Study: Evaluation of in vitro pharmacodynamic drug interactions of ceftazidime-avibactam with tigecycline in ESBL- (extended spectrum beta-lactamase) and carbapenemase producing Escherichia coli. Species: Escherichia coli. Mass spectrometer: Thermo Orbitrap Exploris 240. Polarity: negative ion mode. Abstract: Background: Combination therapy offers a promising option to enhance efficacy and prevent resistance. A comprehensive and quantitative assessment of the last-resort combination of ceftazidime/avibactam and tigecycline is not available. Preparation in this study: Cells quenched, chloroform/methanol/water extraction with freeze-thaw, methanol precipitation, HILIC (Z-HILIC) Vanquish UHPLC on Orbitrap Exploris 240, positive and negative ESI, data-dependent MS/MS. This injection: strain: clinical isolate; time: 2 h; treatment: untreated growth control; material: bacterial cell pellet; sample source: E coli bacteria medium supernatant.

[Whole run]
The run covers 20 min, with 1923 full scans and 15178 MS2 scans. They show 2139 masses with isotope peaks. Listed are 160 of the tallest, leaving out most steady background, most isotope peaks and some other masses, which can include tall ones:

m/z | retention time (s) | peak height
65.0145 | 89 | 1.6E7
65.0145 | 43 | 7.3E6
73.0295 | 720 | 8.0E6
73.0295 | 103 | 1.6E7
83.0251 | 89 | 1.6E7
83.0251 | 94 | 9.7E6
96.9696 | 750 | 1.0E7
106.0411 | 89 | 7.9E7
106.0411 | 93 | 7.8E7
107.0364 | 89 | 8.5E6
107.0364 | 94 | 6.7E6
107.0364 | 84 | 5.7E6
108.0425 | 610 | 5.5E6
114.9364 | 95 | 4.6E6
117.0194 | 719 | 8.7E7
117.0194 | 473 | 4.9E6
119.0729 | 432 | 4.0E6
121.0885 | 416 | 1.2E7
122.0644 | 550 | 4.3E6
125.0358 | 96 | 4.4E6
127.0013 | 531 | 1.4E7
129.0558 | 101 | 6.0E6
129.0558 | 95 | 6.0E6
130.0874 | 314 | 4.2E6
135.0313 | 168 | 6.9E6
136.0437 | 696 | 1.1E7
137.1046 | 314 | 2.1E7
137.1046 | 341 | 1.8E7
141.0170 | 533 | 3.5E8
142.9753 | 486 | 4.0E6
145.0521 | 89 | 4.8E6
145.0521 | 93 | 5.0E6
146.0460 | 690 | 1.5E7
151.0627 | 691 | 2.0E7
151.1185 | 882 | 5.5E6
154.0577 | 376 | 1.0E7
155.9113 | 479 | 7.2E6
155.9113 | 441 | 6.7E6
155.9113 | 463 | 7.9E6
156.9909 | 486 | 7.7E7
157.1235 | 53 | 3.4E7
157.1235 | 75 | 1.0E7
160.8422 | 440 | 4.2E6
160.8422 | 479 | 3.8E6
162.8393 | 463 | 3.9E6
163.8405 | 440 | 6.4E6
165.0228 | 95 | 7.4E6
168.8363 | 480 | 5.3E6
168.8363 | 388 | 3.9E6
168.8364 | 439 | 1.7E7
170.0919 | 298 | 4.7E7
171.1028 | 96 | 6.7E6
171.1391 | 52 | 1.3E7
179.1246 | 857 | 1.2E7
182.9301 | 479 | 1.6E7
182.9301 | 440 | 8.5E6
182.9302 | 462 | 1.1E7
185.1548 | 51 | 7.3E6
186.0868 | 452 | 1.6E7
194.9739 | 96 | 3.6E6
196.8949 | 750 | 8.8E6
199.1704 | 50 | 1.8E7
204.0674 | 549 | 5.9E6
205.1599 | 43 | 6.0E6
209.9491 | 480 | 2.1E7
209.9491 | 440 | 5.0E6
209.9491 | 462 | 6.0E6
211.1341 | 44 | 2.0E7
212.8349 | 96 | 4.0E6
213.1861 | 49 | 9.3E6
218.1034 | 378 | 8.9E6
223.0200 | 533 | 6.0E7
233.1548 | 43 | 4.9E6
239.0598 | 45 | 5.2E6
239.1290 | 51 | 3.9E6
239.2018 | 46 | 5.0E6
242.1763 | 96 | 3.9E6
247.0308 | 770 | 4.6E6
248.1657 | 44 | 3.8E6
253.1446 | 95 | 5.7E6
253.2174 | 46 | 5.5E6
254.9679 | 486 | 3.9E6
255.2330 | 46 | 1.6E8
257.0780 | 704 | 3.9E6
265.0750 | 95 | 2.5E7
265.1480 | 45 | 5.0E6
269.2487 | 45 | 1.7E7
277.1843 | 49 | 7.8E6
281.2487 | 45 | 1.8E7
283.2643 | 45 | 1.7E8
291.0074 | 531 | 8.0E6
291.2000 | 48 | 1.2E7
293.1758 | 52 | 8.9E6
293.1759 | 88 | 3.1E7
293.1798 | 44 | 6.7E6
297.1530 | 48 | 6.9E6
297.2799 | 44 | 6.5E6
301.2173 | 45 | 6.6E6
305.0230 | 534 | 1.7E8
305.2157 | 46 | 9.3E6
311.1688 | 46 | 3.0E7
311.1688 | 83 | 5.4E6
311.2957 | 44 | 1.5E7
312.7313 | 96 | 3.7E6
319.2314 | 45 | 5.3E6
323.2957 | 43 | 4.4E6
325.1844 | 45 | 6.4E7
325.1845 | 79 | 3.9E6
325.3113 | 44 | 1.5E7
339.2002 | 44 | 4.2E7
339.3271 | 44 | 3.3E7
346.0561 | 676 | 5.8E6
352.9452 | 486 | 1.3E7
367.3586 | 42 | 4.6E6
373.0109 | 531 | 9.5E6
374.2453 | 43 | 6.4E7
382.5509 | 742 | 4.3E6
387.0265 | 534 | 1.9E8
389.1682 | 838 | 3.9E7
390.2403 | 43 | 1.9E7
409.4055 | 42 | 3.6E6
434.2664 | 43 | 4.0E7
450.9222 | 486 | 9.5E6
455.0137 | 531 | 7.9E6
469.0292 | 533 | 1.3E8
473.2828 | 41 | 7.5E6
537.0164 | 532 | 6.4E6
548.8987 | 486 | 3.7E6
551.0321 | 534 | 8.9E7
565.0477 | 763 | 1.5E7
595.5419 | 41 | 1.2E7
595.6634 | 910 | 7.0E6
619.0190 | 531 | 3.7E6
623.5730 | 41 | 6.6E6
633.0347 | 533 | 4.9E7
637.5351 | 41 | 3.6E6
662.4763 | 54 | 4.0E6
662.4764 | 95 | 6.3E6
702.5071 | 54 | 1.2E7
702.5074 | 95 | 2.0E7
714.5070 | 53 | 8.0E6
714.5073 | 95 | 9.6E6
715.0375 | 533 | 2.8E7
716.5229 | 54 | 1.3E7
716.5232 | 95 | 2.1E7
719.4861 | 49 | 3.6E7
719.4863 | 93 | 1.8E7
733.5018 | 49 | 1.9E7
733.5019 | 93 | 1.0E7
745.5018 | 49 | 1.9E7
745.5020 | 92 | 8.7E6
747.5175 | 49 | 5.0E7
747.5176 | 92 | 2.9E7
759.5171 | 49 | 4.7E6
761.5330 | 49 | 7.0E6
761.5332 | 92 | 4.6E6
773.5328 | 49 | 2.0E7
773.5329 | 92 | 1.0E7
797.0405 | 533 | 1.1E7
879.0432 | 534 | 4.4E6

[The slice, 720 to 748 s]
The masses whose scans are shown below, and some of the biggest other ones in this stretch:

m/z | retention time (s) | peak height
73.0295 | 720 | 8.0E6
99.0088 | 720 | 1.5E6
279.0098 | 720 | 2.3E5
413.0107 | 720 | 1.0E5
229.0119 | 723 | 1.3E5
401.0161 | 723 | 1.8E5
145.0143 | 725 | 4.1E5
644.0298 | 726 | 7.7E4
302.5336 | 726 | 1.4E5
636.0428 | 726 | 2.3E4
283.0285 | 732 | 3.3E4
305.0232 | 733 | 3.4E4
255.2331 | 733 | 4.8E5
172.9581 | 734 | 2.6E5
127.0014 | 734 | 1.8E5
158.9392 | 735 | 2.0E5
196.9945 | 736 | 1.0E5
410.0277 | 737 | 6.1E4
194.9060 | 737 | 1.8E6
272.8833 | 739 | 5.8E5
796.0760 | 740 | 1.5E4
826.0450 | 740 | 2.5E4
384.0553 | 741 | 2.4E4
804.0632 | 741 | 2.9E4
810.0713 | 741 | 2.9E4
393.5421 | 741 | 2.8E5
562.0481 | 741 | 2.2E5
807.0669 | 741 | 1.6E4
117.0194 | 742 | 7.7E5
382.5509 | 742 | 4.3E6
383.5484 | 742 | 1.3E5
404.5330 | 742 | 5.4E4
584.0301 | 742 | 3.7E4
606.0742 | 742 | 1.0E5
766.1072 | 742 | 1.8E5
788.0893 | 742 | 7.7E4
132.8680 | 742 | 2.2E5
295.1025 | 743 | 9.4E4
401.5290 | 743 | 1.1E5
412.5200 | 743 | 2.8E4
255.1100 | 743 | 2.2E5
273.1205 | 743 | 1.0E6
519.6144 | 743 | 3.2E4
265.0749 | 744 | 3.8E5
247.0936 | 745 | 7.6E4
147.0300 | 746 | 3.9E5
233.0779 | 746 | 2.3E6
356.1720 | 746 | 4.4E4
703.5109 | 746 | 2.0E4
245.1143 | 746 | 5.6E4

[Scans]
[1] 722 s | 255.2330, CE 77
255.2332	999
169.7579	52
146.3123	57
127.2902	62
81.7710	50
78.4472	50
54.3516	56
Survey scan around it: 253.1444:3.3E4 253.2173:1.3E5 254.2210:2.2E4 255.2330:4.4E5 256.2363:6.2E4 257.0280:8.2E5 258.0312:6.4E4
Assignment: Ion formula probably C16H31O2-. This scan alone may not settle the call.

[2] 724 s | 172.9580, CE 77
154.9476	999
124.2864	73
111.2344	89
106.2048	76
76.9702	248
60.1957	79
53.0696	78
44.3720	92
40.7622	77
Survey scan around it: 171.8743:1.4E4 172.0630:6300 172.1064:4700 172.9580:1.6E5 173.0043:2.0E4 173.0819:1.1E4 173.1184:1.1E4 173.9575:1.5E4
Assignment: Ion formula probably C2H5O5S2-. This scan alone may not settle the call. (p = 0.87).
Peak assignments:
  m/z 76.9702 CHO2S- (CH4O3S lost)
  m/z 154.9476 C2H3O4S2- (H2O lost)

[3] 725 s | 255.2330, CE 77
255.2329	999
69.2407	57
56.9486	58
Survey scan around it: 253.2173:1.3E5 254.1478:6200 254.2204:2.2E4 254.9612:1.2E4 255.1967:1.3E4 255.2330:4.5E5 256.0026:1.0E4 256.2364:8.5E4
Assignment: Composition C16H31O2-; not identified further. This scan alone may not settle the call.

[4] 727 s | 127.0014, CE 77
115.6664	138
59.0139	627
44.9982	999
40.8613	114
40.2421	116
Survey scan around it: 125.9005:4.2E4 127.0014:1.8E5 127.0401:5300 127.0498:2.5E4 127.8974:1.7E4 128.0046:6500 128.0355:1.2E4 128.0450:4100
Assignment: Likely salt cluster ion: C3H4O4Na-. (p = 0.97)

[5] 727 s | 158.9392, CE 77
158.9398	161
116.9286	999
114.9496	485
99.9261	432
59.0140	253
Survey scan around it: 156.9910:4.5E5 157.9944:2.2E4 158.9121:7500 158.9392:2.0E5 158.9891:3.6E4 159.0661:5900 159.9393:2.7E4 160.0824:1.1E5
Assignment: Reads as inorganic or metal-containing ion. (p = 0.80)

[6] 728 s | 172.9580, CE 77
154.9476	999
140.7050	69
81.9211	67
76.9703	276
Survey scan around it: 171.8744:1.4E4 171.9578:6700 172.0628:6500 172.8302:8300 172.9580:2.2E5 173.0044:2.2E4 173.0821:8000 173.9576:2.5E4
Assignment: Ion formula probably C2H5O5S2-. This scan alone may not settle the call. (p = 0.87).
Peak assignments:
  m/z 76.9703 CHO2S- (CH4O3S lost)
  m/z 154.9476 C2H3O4S2- (H2O lost)

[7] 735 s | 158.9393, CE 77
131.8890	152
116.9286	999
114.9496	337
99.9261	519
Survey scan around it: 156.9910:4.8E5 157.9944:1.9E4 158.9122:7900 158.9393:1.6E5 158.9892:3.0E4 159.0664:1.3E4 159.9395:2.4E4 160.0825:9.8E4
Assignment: Reads as metal adduct ion. (p = 0.82)

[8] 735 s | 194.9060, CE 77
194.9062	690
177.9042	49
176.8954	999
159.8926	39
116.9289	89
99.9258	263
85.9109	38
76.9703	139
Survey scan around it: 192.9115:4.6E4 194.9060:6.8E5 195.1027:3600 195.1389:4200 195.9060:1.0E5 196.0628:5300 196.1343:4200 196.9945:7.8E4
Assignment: Reads as inorganic or metal-containing ion. (p = 0.80)

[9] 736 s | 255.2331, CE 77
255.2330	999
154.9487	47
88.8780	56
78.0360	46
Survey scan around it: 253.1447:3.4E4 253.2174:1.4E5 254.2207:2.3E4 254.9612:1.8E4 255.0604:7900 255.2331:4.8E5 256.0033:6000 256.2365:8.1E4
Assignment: Composition C16H31O2-; not identified further.

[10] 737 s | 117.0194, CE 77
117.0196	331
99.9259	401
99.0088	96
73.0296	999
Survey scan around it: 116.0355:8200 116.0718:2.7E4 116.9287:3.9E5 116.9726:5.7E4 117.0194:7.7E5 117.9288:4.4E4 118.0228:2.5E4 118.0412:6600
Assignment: Tentatively Succinic acid, O=C(O)CCC(=O)O (C4H6O4, [M-H]-). (p = 0.60).
Peak assignments:
  m/z 73.0296 C3H5O2- (CO2 lost)
  m/z 99.0088 C4H3O3- (H2O lost)
  m/z 117.0196 precursor
Chance of each structure for C4H6O4 [M-H]-:
  Succinic acid, O=C(O)CCC(=O)O 0.60
  other 0.40

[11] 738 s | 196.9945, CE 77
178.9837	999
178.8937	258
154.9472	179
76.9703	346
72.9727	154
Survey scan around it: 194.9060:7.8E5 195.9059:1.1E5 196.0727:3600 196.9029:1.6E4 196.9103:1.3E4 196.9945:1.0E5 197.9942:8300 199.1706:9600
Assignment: Reads as inorganic or metal-containing ion. (p = 0.80)

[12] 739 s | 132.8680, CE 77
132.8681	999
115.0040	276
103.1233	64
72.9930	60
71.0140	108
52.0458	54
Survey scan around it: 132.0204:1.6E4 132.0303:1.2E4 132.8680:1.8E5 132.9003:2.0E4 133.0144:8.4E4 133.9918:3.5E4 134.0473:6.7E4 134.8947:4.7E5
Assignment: Not annotated.

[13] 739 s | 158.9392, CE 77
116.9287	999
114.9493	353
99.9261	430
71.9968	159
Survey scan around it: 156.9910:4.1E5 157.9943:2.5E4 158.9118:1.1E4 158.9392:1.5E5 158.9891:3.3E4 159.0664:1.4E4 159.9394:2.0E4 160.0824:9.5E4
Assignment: Reads as metal adduct ion. (p = 0.82)

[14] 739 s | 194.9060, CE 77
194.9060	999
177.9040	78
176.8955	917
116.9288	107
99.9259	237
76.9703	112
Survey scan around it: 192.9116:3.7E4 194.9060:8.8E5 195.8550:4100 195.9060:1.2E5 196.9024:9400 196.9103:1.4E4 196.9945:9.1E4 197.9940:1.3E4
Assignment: Reads as inorganic or metal-containing ion. (p = 0.80)

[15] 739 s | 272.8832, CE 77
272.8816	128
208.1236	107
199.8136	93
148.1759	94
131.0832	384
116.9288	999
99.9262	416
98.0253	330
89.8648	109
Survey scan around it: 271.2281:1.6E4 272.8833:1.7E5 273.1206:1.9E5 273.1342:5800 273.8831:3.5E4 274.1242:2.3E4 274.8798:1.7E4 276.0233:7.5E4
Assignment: Reads as inorganic or metal-containing ion. This scan alone may not settle the call. (p = 0.78) The spectrum may be mixed.

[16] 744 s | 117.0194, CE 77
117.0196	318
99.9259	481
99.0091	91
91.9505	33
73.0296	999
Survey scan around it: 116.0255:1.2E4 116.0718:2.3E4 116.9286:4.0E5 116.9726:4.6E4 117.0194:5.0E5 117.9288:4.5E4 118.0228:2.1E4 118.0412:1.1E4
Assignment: Tentatively Succinic acid, O=C(O)CCC(=O)O (C4H6O4, [M-H]-). (p = 0.60).
Peak assignments:
  m/z 73.0296 C3H5O2- (CO2 lost)
  m/z 99.0091 C4H3O3- (H2O lost)
  m/z 117.0196 precursor
Chance of each structure for C4H6O4 [M-H]-:
  Succinic acid, O=C(O)CCC(=O)O 0.60
  other 0.40

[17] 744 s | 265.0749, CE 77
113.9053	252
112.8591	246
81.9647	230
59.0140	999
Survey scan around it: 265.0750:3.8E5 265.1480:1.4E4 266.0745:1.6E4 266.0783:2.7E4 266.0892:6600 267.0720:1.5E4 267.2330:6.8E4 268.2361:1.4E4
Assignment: Ion formula probably C10H17O6S-. This scan alone may not settle the call. (p = 0.88).
Peak assignments:
  m/z 59.0140 C2H3O2-

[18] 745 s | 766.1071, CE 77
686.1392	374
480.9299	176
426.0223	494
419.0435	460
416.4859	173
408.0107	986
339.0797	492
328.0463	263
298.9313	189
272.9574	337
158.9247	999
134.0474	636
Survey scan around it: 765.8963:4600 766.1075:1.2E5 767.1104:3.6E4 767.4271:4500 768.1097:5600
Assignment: Tentatively Coenzyme a, CC(C)(COP(=O)(O)OP(=O)(O)OCC1OC(n2cnc3c(N)ncnc32)C(O)C1OP(=O)(O)O)C(O)C(=O)NCCC(=O)NCCS (C21H36N7O16P3S, [M-H]-). (p = 0.63).
Peak assignments:
  m/z 134.0474 C5H4N5-
Chance of each structure for C21H36N7O16P3S [M-H]-:
  Coenzyme a, CC(C)(COP(=O)(O)OP(=O)(O)OCC1OC(n2cnc3c(N)ncnc32)C(O)C1OP(=O)(O)O)C(O)C(=O)NCCC(=O)NCCS 0.63
  CC(C)(COP(=O)(O)OP(=O)(O)OCC1OC(n2cnc3c(N)ncnc32)C(OP(=O)(O)O)C1O)C(O)C(=O)NCCC(=O)NCCS 0.06
  other 0.31

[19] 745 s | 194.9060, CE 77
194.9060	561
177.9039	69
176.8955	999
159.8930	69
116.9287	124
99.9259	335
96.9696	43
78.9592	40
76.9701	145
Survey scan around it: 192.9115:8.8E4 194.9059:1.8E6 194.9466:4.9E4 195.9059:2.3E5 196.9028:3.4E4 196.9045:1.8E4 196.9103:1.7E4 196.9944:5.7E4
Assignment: Reads as inorganic or metal-containing ion. (p = 0.80)

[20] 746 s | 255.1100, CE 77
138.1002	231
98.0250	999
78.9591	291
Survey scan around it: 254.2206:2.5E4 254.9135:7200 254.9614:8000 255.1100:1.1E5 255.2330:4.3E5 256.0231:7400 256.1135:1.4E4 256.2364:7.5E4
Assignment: Ion formula probably C10H15N4O4-. (p = 0.74) The spectrum may be mixed.
Peak assignments:
  m/z 98.0250 C4H4NO2-

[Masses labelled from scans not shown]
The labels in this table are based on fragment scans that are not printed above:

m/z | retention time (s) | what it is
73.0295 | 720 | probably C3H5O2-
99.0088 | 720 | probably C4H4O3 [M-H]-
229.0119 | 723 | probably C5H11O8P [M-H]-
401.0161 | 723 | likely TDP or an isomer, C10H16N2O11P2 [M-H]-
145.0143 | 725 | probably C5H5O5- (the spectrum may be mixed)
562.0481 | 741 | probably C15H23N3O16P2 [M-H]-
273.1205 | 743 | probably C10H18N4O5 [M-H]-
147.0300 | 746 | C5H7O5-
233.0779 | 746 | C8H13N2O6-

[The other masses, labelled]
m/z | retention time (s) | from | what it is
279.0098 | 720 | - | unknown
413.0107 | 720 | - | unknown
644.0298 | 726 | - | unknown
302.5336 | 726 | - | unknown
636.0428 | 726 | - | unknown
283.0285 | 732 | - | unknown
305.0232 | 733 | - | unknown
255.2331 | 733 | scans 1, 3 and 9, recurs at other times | tentatively C16H31O2- (perhaps background, or a peak's tail)
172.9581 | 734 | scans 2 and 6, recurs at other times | tentatively C2H5O5S2- (perhaps background, or a peak's tail)
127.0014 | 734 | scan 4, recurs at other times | probably a salt cluster ion (perhaps background, or a peak's tail)
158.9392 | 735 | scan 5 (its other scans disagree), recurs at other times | probably an inorganic or metal-containing ion (perhaps background, or a peak's tail)
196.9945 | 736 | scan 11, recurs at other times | probably an inorganic or metal-containing ion (perhaps background, or a peak's tail)
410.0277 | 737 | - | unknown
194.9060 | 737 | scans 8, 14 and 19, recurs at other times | probably an inorganic or metal-containing ion (perhaps background, or a peak's tail)
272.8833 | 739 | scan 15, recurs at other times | probably an inorganic or metal-containing ion (perhaps background, or a peak's tail)
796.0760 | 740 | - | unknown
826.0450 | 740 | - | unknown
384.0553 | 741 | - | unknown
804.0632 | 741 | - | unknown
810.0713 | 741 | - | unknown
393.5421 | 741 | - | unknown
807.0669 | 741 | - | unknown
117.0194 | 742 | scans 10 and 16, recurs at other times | tentatively Succinic acid, C4H6O4 [M-H]- (perhaps background, or a peak's tail)
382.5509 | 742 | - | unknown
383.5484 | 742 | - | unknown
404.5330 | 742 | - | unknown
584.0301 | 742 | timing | probably [M+Na-2H]- of the molecule that gives 562.0481 (C15H23N3O16P2)
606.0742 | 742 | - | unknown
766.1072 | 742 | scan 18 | tentatively Coenzyme a, C21H36N7O16P3S [M-H]-
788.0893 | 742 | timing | probably [M+Na-2H]- of the molecule that gives 766.1072 (tentatively Coenzyme a)
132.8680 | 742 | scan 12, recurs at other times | unknown (perhaps background, or a peak's tail)
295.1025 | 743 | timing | probably [M+Na-2H]- of the molecule that gives 273.1205 (C10H18N4O5)
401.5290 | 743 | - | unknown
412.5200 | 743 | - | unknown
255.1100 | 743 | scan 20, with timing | probably [M-H-H2O]- of the molecule that gives 273.1205 (C10H18N4O5)
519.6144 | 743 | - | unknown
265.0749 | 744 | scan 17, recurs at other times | tentatively C10H17O6S- (perhaps background, or a peak's tail)
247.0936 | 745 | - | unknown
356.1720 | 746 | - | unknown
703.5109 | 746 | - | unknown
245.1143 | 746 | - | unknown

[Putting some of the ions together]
- At 741 s, 2 masses probably come from one molecule, C15H23N3O16P2: 562.0481 [M-H]- and 584.0301 [M+Na-2H]-.
- At 742 s, 2 masses probably come from one molecule, tentatively Coenzyme a (C21H36N7O16P3S): 766.1072 [M-H]- and 788.0893 [M+Na-2H]-.
- At 743 s, 3 masses probably come from one molecule, C10H18N4O5: 273.1205 [M-H]-, 295.1025 [M+Na-2H]- and 255.1100 [M-H-H2O]-.